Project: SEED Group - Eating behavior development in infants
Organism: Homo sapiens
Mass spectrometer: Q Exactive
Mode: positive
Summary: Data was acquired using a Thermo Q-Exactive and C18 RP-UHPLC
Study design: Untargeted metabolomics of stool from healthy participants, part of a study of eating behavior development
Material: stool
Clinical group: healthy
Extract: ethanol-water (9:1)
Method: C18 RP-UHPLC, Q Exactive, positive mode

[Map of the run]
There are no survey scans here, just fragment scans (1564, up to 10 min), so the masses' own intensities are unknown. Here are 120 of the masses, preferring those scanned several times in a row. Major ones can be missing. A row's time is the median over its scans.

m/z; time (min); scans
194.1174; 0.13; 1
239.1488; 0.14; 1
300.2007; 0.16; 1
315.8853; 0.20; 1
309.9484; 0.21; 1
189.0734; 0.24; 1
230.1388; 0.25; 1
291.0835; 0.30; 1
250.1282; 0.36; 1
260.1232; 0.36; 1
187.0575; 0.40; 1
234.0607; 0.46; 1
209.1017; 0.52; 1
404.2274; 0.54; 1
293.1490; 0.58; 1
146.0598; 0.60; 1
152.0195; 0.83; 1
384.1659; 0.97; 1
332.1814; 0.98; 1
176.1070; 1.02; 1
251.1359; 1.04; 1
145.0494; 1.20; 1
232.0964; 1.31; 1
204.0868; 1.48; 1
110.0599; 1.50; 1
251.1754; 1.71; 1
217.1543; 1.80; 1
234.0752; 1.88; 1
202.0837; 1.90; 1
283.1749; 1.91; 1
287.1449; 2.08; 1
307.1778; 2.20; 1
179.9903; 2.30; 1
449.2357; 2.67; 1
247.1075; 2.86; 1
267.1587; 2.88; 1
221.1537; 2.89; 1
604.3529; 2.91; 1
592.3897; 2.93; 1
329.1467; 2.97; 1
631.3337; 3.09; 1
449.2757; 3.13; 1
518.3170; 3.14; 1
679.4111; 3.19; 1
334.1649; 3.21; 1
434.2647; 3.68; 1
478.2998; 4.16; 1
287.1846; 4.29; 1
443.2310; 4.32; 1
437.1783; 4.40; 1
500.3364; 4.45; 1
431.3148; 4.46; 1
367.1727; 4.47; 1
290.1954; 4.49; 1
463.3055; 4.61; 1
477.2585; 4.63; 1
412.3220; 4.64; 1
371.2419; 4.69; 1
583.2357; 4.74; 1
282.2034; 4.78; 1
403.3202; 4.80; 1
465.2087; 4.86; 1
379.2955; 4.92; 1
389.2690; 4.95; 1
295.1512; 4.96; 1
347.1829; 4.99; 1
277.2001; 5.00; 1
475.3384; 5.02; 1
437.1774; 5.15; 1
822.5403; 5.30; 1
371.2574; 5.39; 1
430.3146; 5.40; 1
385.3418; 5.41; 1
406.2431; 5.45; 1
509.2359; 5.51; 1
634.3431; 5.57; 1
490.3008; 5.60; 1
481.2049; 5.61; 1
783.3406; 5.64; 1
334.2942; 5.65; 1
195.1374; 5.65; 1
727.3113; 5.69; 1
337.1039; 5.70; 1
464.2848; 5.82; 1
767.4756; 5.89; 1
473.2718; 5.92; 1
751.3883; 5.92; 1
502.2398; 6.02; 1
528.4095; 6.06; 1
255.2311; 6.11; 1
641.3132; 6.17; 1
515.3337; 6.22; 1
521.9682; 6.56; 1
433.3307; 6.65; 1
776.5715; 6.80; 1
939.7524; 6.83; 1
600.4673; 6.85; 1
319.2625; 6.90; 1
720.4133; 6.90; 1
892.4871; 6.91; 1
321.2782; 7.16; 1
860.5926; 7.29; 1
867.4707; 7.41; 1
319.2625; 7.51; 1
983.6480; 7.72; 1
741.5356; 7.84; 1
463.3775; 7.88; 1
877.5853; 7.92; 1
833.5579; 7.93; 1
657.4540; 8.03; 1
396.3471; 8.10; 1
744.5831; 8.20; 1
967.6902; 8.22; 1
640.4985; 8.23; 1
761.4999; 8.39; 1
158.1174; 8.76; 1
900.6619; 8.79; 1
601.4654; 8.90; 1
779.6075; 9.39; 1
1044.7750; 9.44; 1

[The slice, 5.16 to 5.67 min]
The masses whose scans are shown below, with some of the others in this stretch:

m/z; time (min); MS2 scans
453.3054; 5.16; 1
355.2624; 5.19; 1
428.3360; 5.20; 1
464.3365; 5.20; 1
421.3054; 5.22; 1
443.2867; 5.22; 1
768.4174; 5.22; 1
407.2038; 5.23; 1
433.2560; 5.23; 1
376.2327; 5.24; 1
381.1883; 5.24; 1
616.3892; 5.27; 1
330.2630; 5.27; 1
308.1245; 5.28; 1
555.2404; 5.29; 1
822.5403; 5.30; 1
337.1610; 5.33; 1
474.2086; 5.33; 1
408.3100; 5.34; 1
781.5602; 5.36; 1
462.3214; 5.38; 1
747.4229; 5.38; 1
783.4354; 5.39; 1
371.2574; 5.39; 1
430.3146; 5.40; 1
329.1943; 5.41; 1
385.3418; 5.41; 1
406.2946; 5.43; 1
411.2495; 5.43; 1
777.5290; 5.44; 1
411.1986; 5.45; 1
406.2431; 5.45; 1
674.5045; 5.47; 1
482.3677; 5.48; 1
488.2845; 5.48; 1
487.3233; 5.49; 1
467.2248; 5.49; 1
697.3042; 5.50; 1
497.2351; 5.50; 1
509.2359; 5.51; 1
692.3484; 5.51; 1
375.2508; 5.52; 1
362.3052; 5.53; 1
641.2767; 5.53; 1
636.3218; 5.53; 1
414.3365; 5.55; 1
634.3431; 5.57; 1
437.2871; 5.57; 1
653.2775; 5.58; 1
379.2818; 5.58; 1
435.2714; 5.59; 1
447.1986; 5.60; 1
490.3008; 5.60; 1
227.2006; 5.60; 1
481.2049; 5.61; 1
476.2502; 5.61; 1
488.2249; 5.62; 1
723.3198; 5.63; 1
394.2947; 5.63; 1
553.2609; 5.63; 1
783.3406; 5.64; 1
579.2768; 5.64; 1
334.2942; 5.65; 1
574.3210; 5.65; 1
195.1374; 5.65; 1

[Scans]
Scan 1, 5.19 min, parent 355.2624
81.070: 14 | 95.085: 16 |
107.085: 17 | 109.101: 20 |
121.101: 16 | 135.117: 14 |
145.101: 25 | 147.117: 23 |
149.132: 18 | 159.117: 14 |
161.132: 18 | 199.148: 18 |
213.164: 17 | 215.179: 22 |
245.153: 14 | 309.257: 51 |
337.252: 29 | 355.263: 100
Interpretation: Neutral formula C24H38O4 ([M+H-2H2O]+); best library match 12-Ketolithocholic acid, SMILES CC(CCC(=O)O)C1CCC2C3CCC4CC(O)CCC4(C)C3CC(=O)C12C. Compound class: Lipids and lipid-like molecules > Steroids and steroid derivatives.
Peak formulas, by exact mass:
- 95.085 C7H11+
- 107.085 C8H11+
- 109.101 C8H13+
- 121.101 C9H13+
- 135.117 C10H15+
- 145.101 C11H13+
- 147.117 C11H15+
- 149.132 C11H17+
- 159.117 C12H15+
- 161.132 C12H17+
- 199.148 C15H19+
- 213.164 C16H21+
- 215.179 C16H23+
- 245.153 C16H21O2+
- 309.257 C23H33+
- 337.252 C24H33O+
- 355.263 precursor

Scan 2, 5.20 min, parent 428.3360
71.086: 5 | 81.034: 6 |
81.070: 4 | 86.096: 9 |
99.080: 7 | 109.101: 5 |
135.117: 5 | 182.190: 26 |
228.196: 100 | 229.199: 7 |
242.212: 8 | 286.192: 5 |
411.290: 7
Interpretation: Tentative composition C24H46NO5+. Estimated probability 0.59.
Peak formulas, by exact mass:
- 71.086 C5H11+
- 81.034 C5H5O+
- 81.070 C6H9+
- 86.096 C5H12N+
- 99.080 C6H11O+
- 109.101 C8H13+
- 135.117 C10H15+
- 182.190 C12H24N+
- 228.196 C13H26NO2+
- 242.212 C14H28NO2+

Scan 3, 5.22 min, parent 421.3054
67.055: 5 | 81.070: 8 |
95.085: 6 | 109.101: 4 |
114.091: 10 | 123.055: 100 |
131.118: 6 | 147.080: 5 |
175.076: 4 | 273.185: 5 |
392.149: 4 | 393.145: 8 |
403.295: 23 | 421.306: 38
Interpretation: Tentative composition C24H41N2O4+. Estimated probability 0.74.
Peak formulas, by exact mass:
- 67.055 C5H7+
- 81.070 C6H9+
- 95.085 C7H11+
- 109.101 C8H13+
- 114.091 C6H12NO+
- 123.055 C6H7N2O+
- 131.118 C6H15N2O+
- 147.080 C10H11O+
- 175.076 C11H11O2+
- 273.185 C18H25O2+
- 403.295 C24H39N2O3+
- 421.306 precursor

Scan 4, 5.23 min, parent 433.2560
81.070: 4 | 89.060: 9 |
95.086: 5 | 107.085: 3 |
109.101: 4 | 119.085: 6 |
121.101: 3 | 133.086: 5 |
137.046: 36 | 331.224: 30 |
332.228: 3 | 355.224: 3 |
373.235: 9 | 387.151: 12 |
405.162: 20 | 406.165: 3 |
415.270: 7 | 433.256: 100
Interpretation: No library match. Formula: undetermined. Precursor loses C2H4O2 to 373.235. Small ions: 121.101 C9H13+, 119.085 C9H11+, 109.101 C8H13+, 107.085 C8H11+, 95.086 C7H11+, 89.060 C4H9O2+, 81.070 C6H9+. Commonly read as 89.060 (polyethylene glycol unit), though other structures fit.

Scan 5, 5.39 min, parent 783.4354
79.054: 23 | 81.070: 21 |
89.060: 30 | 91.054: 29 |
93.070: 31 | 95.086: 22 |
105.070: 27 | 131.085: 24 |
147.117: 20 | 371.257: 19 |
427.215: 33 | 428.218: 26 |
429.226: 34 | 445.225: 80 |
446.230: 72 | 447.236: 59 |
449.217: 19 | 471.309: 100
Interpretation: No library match. Formula: undetermined. Small ions: 147.117 C11H15+, 131.085 C10H11+, 105.070 C8H9+, 95.086 C7H11+, 93.070 C7H9+, 91.054 C7H7+, 89.060 C4H9O2+, 81.070 C6H9+, 79.054 C6H7+. Commonly read as 91.054 (benzyl or tropylium), 89.060 (polyethylene glycol unit), though other structures fit.

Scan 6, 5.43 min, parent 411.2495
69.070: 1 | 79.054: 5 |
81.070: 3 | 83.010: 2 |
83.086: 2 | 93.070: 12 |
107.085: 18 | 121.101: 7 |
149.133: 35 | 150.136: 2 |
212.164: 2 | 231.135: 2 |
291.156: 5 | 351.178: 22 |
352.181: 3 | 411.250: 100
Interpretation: Tentative composition C24H36NaO4+. Estimated probability 0.51.
Peak formulas, by exact mass:
- 69.070 C5H9+
- 79.054 C6H7+
- 81.070 C6H9+
- 83.010 C2H4NaO2+
- 83.086 C6H11+
- 93.070 C7H9+
- 107.085 C8H11+
- 121.101 C9H13+
- 149.133 C11H17+
- 231.135 C13H20NaO2+
- 291.156 C15H24NaO4+
- 411.250 precursor

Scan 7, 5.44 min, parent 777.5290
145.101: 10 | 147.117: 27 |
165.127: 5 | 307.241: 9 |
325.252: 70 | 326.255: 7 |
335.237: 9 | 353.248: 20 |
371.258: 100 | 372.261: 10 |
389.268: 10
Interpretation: Tentative composition C48H73O8+. Estimated probability 0.90.
Peak formulas, by exact mass:
- 145.101 C11H13+
- 147.117 C11H15+
- 165.127 C11H17O+
- 307.241 C23H31+
- 325.252 C23H33O+
- 335.237 C24H31O+
- 353.248 C24H33O2+
- 371.258 C24H35O3+
- 389.268 C24H37O4+

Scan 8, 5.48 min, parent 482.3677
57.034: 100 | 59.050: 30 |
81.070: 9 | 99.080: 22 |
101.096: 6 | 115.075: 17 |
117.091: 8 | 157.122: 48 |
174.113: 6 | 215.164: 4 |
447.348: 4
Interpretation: Likely formula C24H48O8 ([M+NH4]+, ion C24H52NO8+). Estimated probability 0.88.
Peak formulas, by exact mass:
- 57.034 C3H5O+
- 59.050 C3H7O+
- 81.070 C6H9+
- 99.080 C6H11O+
- 101.096 C6H13O+
- 115.075 C6H11O2+
- 117.091 C6H13O2+
- 157.122 C9H17O2+
- 174.113 C8H16NO3+
- 215.164 C12H23O3+
Possible structures for C24H48O8 [M+NH4]+ (probability):
- C=CCOCC(C)OCC(C)OCC(C)OCC(C)OCC(C)OCC(C)OCC(C)O (in silico) (0.10)
- 1,5,9,13,17,21,25,29-octaoxacyclodotriacontane, C1COCCCOCCCOCCCOCCCOCCCOCCCOCCCOC1 (0.08)
- not listed (0.82)

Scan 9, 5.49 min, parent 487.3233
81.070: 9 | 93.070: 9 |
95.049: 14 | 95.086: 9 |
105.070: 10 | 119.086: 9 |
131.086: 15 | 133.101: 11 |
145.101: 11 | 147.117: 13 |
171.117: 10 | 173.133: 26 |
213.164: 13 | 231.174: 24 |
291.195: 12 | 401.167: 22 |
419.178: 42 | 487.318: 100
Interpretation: Elutes with scan 8, and together they fit one molecule, C24H48O8, as [M+NH4]+ there and [M+Na]+ here. From this scan alone: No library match. Formula: undetermined. Small ions: 173.133 C13H17+, 171.117 C13H15+, 147.117 C11H15+, 145.101 C11H13+, 131.086 C10H11+, 119.086 C9H11+, 105.070 C8H9+, 95.086 C7H11+, 95.049 C6H7O+, 93.070 C7H9+, 81.070 C6H9+.

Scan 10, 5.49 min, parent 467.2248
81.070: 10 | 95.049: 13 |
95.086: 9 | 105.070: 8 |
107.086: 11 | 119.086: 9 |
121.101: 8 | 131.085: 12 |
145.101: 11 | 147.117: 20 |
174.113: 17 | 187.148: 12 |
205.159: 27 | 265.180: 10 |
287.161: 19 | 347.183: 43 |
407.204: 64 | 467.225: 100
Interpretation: Likely formula C22H36O9 ([M+Na]+, ion C22H36NaO9+). Estimated probability 0.83.
Peak formulas, by exact mass:
- 81.070 C6H9+
- 95.049 C6H7O+
- 95.086 C7H11+
- 105.070 C8H9+
- 107.086 C8H11+
- 119.086 C9H11+
- 121.101 C9H13+
- 131.085 C10H11+
- 145.101 C11H13+
- 147.117 C11H15+
- 187.148 C14H19+
- 205.159 C14H21O+
- 265.180 C16H25O3+
- 287.161 C16H24NaO3+
- 347.183 C18H28NaO5+
- 407.204 C20H32NaO7+
- 467.225 precursor

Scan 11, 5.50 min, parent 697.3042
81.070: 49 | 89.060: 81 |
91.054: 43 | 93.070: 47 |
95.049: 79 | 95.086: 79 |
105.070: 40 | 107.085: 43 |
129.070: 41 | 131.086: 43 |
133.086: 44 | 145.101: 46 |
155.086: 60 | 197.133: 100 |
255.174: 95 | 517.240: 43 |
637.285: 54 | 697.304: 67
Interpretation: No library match. Tentative formulas, best first: C34H49O15+ 0.71; C27H54O18P+ 0.16. If right, neutral C34H48O15, [M+H]+. Assuming C34H49O15+: peaks explained: 637.285 C32H45O13+, 517.240 C28H37O9+, 255.174 C18H23O+, 197.133 C15H17+, 155.086 C12H11+, 145.101 C11H13+, 131.086 C10H11+, 129.070 C10H9+, 107.085 C8H11+, 105.070 C8H9+, 95.086 C7H11+, 95.049 C6H7O+, 93.070 C7H9+, 91.054 C7H7+, 89.060 C4H9O2+, 81.070 C6H9+. Precursor loses C2H4O2 to 637.285, C6H12O6 to 517.240.

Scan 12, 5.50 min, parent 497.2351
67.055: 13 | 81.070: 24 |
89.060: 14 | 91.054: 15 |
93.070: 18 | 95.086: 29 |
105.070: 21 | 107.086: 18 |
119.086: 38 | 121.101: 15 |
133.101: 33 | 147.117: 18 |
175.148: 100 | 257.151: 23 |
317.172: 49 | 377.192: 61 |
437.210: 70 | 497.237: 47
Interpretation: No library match. Formula: undetermined. Precursor loses C6H12O6 to 317.172. Small ions: 147.117 C11H15+, 121.101 C9H13+, 119.086 C9H11+, 107.086 C8H11+, 105.070 C8H9+, 95.086 C7H11+, 93.070 C7H9+, 91.054 C7H7+, 89.060 C4H9O2+, 81.070 C6H9+, 67.055 C5H7+.

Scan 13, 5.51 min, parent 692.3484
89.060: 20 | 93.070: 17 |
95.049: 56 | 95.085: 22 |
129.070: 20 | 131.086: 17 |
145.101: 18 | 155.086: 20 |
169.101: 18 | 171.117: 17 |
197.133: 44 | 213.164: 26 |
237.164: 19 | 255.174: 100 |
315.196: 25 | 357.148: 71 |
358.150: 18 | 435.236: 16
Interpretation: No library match. Tentative formulas, best first: C32H54NO15+ 0.64. If right, neutral C32H50O15, [M+NH4]+. Assuming C32H54NO15+: assigned product ions: 435.236 C24H35O7+, 357.148 C24H21O3+, 315.196 C20H27O3+, 255.174 C18H23O+, 237.164 C18H21+, 213.164 C16H21+, 197.133 C15H17+, 171.117 C13H15+, 169.101 C13H13+, 155.086 C12H11+, 145.101 C11H13+, 131.086 C10H11+, 129.070 C10H9+, 95.085 C7H11+, 95.049 C6H7O+, 93.070 C7H9+, 89.060 C4H9O2+.

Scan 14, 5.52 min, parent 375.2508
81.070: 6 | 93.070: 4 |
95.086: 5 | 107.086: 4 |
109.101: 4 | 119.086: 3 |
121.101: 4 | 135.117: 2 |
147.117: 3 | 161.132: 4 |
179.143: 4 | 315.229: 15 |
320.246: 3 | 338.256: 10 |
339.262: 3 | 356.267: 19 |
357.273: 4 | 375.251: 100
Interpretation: Tentative composition C21H36NaO4+. This ion alone may not settle the call. Estimated probability 0.83.
Peak formulas, by exact mass:
- 81.070 C6H9+
- 93.070 C7H9+
- 95.086 C7H11+
- 107.086 C8H11+
- 109.101 C8H13+
- 119.086 C9H11+
- 121.101 C9H13+
- 135.117 C10H15+
- 147.117 C11H15+
- 161.132 C12H17+
- 179.143 C12H19O+
- 315.229 C19H32NaO2+
- 375.251 precursor

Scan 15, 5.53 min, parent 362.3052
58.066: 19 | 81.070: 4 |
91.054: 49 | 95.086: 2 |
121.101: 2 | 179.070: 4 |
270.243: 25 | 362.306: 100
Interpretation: [M]+ of C23H40NO2; probably C[N+](C)(CCCCCCCCCCCCCC(=O)O)Cc1ccccc1 or a near isomer. Estimated probability 0.75. Likely class: Benzene and substituted derivatives.
Peak formulas, by exact mass:
- 58.066 C3H8N+
- 81.070 C6H9+
- 91.054 C7H7+
- 95.086 C7H11+
- 121.101 C9H13+
- 270.243 C16H32NO2+
- 362.306 precursor

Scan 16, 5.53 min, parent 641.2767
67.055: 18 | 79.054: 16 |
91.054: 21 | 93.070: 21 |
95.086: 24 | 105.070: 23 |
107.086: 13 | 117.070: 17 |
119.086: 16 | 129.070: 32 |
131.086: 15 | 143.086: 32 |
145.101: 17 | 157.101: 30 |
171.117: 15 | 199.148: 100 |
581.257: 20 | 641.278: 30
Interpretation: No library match. Tentative formulas, best first: C31H45O14+ 0.24; C26H45N2O16+ 0.22; C29H46NaO14+ 0.08. Precursor loses C2H4O2 to 581.257. Small ions: 171.117 C13H15+, 157.101 C12H13+, 145.101 C11H13+, 143.086 C11H11+, 131.086 C10H11+, 129.070 C10H9+, 119.086 C9H11+, 117.070 C9H9+, 107.086 C8H11+, 105.070 C8H9+, 95.086 C7H11+, 93.070 C7H9+, 91.054 C7H7+, 79.054 C6H7+, 67.055 C5H7+. Commonly read as 91.054 (benzyl or tropylium), though other structures fit.

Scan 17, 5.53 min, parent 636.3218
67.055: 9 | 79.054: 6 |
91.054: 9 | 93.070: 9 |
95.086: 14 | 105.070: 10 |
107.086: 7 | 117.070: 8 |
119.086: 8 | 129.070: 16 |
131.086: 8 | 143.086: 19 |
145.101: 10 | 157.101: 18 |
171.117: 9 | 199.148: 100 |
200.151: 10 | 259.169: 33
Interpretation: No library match. Tentative formulas, best first: C29H50NO14+ 0.67. If right, neutral C29H46O14, [M+NH4]+. Assuming C29H50NO14+: assigned product ions: 259.169 C17H23O2+, 199.148 C15H19+, 171.117 C13H15+, 157.101 C12H13+, 145.101 C11H13+, 143.086 C11H11+, 131.086 C10H11+, 129.070 C10H9+, 119.086 C9H11+, 117.070 C9H9+, 107.086 C8H11+, 105.070 C8H9+, 95.086 C7H11+, 93.070 C7H9+, 91.054 C7H7+, 79.054 C6H7+, 67.055 C5H7+.

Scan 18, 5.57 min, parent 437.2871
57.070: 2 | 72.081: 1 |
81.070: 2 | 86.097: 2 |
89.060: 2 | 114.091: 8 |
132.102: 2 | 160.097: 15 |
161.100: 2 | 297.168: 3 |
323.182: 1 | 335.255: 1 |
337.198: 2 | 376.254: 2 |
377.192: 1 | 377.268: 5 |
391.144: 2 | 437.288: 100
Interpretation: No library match. Formula: undetermined. Precursor loses C2H4O2 to 377.268. Small ions: 160.097 C7H14NO3+, 132.102 C6H14NO2+, 114.091 C6H12NO+, 89.060 C4H9O2+, 86.097 C5H12N+, 81.070 C6H9+, 72.081 C4H10N+, 57.070 C4H9+.

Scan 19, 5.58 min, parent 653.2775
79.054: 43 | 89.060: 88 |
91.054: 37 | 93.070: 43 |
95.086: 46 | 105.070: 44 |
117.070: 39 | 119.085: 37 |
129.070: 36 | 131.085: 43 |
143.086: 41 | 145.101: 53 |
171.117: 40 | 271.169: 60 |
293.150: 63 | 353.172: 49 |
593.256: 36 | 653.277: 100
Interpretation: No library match. Tentative formulas, best first: C25H50O17P+ 0.21; C27H45N2O16+ 0.15; C30H46NaO14+ 0.08. Precursor loses C2H4O2 to 593.256. Small ions: 171.117 C13H15+, 145.101 C11H13+, 143.086 C11H11+, 131.085 C10H11+, 129.070 C10H9+, 119.085 C9H11+, 117.070 C9H9+, 105.070 C8H9+, 95.086 C7H11+, 93.070 C7H9+, 91.054 C7H7+, 89.060 C4H9O2+, 79.054 C6H7+. Commonly read as 91.054 (benzyl or tropylium), 89.060 (polyethylene glycol unit), though other structures fit.

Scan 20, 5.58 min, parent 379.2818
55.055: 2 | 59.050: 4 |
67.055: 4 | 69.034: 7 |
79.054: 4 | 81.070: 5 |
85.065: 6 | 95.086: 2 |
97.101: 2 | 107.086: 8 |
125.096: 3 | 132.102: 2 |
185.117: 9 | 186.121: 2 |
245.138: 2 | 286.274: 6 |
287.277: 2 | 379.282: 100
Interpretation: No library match. Formula: undetermined. Small ions: 132.102 C6H14NO2+, 125.096 C8H13O+, 107.086 C8H11+, 97.101 C7H13+, 95.086 C7H11+, 85.065 C5H9O+, 81.070 C6H9+, 79.054 C6H7+, 69.034 C4H5O+, 67.055 C5H7+, 59.050 C3H7O+, 55.055 C4H7+.

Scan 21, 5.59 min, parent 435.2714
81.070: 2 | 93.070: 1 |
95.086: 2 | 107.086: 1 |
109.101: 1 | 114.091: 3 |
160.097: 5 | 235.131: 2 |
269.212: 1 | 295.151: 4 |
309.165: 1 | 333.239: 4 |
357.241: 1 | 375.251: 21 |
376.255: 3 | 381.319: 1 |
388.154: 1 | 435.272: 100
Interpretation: Tentative composition C23H40NaO6+. Estimated probability 0.53.
Peak formulas, by exact mass:
- 81.070 C6H9+
- 93.070 C7H9+
- 95.086 C7H11+
- 107.086 C8H11+
- 109.101 C8H13+
- 235.131 C12H20NaO3+
- 269.212 C16H29O3+
- 295.151 C14H24NaO5+
- 309.165 C15H26NaO5+
- 333.239 C19H34NaO3+
- 375.251 C21H36NaO4+
- 435.272 precursor

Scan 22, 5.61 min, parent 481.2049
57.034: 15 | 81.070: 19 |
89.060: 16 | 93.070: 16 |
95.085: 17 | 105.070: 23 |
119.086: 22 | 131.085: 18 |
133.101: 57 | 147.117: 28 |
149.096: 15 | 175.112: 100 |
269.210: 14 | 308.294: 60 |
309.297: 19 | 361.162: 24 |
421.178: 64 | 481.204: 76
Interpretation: Likely formula C22H34O10 ([M+Na]+, ion C22H34NaO10+). Estimated probability 0.75.
Peak formulas, by exact mass:
- 57.034 C3H5O+
- 81.070 C6H9+
- 89.060 C4H9O2+
- 93.070 C7H9+
- 95.085 C7H11+
- 105.070 C8H9+
- 119.086 C9H11+
- 131.085 C10H11+
- 147.117 C11H15+
- 149.096 C10H13O+
- 175.112 C12H15O+
- 269.210 C16H29O3+
- 361.162 C18H26NaO6+
- 481.204 precursor

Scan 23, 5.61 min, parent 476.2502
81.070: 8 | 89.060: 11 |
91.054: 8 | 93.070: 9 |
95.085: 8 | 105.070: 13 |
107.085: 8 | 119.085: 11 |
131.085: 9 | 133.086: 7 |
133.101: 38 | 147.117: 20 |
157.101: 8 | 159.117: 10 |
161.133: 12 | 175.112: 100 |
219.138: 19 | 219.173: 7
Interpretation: Comes out with scan 22, and the two masses fit one molecule, C22H34O10, as [M+Na]+ there and [M+NH4]+ here. So this ion is probably C22H38NO10+.
Peak formulas, by exact mass:
- 81.070 C6H9+
- 89.060 C4H9O2+
- 91.054 C7H7+
- 93.070 C7H9+
- 95.085 C7H11+
- 105.070 C8H9+
- 107.085 C8H11+
- 119.085 C9H11+
- 131.085 C10H11+
- 147.117 C11H15+
- 157.101 C12H13+
- 159.117 C12H15+
- 161.133 C12H17+
- 175.112 C12H15O+
- 219.138 C14H19O2+
- 219.173 C15H23O+

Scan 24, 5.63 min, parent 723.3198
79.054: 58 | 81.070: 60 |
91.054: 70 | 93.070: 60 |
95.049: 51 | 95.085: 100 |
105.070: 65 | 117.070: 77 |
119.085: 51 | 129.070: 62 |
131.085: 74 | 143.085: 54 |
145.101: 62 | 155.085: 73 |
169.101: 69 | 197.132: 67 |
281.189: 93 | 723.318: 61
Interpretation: Likely formula C34H52O15 ([M+Na]+, ion C34H52NaO15+). This ion alone may not settle the call. Estimated probability 0.89.
Peak formulas, by exact mass:
- 79.054 C6H7+
- 81.070 C6H9+
- 91.054 C7H7+
- 93.070 C7H9+
- 95.049 C6H7O+
- 95.085 C7H11+
- 105.070 C8H9+
- 117.070 C9H9+
- 119.085 C9H11+
- 129.070 C10H9+
- 131.085 C10H11+
- 143.085 C11H11+
- 145.101 C11H13+
- 155.085 C12H11+
- 169.101 C13H13+
- 197.132 C15H17+
- 281.189 C20H25O+
- 723.318 precursor

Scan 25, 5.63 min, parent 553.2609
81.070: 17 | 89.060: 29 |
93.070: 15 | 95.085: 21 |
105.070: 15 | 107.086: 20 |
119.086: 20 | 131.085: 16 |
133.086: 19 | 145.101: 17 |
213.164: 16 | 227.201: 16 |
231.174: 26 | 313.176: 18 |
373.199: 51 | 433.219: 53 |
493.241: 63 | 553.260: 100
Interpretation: Likely formula C26H42O11 ([M+Na]+, ion C26H42NaO11+). Estimated probability 0.90.
Peak formulas, by exact mass:
- 81.070 C6H9+
- 89.060 C4H9O2+
- 93.070 C7H9+
- 95.085 C7H11+
- 105.070 C8H9+
- 107.086 C8H11+
- 119.086 C9H11+
- 131.085 C10H11+
- 145.101 C11H13+
- 213.164 C16H21+
- 227.201 C14H27O2+
- 231.174 C16H23O+
- 313.176 C18H26NaO3+
- 373.199 C20H30NaO5+
- 433.219 C22H34NaO7+
- 493.241 C24H38NaO9+
- 553.260 precursor

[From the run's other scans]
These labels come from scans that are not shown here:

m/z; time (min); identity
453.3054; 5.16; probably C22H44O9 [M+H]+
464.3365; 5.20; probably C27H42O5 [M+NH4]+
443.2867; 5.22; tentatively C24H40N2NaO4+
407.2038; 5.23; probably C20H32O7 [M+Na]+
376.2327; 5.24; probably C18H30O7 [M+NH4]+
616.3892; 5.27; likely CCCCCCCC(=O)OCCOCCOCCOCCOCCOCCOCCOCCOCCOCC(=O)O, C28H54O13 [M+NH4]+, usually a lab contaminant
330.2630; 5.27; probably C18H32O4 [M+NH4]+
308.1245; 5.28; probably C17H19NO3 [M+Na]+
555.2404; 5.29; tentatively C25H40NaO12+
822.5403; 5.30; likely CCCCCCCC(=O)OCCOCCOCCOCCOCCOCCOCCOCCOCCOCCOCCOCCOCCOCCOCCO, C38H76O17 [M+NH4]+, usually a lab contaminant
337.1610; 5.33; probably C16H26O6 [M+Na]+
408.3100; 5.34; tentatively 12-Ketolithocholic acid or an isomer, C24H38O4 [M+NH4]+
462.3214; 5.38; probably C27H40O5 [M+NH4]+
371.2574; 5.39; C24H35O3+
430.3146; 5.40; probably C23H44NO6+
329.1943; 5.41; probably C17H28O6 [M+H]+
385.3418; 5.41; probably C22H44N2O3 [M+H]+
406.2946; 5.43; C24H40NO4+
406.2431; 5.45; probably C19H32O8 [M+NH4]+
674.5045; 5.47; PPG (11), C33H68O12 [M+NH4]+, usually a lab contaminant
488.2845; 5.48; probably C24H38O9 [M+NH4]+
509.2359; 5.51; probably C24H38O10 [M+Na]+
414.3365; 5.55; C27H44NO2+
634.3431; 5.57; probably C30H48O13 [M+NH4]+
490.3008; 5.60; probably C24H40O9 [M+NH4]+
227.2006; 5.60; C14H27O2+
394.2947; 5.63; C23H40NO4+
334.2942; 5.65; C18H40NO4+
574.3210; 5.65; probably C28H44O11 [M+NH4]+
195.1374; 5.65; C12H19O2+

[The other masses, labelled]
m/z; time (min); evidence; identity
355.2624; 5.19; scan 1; putatively 12-Ketolithocholic acid, C24H38O4 [M+H-2H2O]+
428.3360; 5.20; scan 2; tentatively C24H46NO5+
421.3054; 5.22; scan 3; tentatively C24H41N2O4+
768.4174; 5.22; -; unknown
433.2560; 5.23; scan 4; unknown
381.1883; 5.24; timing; probably [M+Na]+ of the molecule that gives 376.2327 (C18H30O7)
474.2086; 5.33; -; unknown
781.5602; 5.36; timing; probably [2M+H]+ of the molecule that gives 408.3100 (tentatively 12-Ketolithocholic acid or an isomer)
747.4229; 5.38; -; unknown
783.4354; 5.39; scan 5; unknown
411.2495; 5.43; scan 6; tentatively C24H36NaO4+
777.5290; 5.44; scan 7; tentatively C48H73O8+
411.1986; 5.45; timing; probably [M+Na]+ of the molecule that gives 406.2431 (C19H32O8)
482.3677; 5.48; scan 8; probably C24H48O8 [M+NH4]+
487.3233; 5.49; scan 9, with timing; probably [M+Na]+ of the molecule that gives 482.3677 (C24H48O8)
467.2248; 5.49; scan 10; probably C22H36O9 [M+Na]+
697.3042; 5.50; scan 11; unknown
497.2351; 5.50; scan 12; unknown
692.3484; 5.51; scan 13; unknown
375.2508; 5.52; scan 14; tentatively C21H36NaO4+
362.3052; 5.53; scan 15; likely C[N+](C)(CCCCCCCCCCCCCC(=O)O)Cc1ccccc1 or an isomer, C23H40NO2 [M]+
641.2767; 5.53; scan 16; unknown
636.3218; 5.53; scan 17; unknown
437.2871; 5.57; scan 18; unknown
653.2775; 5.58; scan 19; unknown
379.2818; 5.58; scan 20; unknown
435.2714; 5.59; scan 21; tentatively C23H40NaO6+
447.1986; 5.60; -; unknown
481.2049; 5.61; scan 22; probably C22H34O10 [M+Na]+
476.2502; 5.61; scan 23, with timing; probably [M+NH4]+ of the molecule that gives 481.2049 (C22H34O10)
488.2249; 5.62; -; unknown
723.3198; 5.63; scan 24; probably C34H52O15 [M+Na]+
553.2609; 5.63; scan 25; probably C26H42O11 [M+Na]+
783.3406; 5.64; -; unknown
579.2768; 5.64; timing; probably [M+Na]+ of the molecule that gives 574.3210 (C28H44O11)

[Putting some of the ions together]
- At 5.24 min, 2 masses probably come from one molecule, C18H30O7: 376.2327 [M+NH4]+ and 381.1883 [M+Na]+.
- At 5.34 min, 2 masses probably come from one molecule, tentatively 12-Ketolithocholic acid or an isomer (C24H38O4): 408.3100 [M+NH4]+ and 781.5602 [2M+H]+.
- At 5.45 min, 2 masses probably come from one molecule, C19H32O8: 406.2431 [M+NH4]+ and 411.1986 [M+Na]+.
- At 5.48 min, 2 masses probably come from one molecule, C24H48O8: 482.3677 [M+NH4]+ and 487.3233 [M+Na]+.
- At 5.61 min, 2 masses probably come from one molecule, C22H34O10: 481.2049 [M+Na]+ and 476.2502 [M+NH4]+.
- At 5.65 min, 2 masses probably come from one molecule, C28H44O11: 574.3210 [M+NH4]+ and 579.2768 [M+Na]+.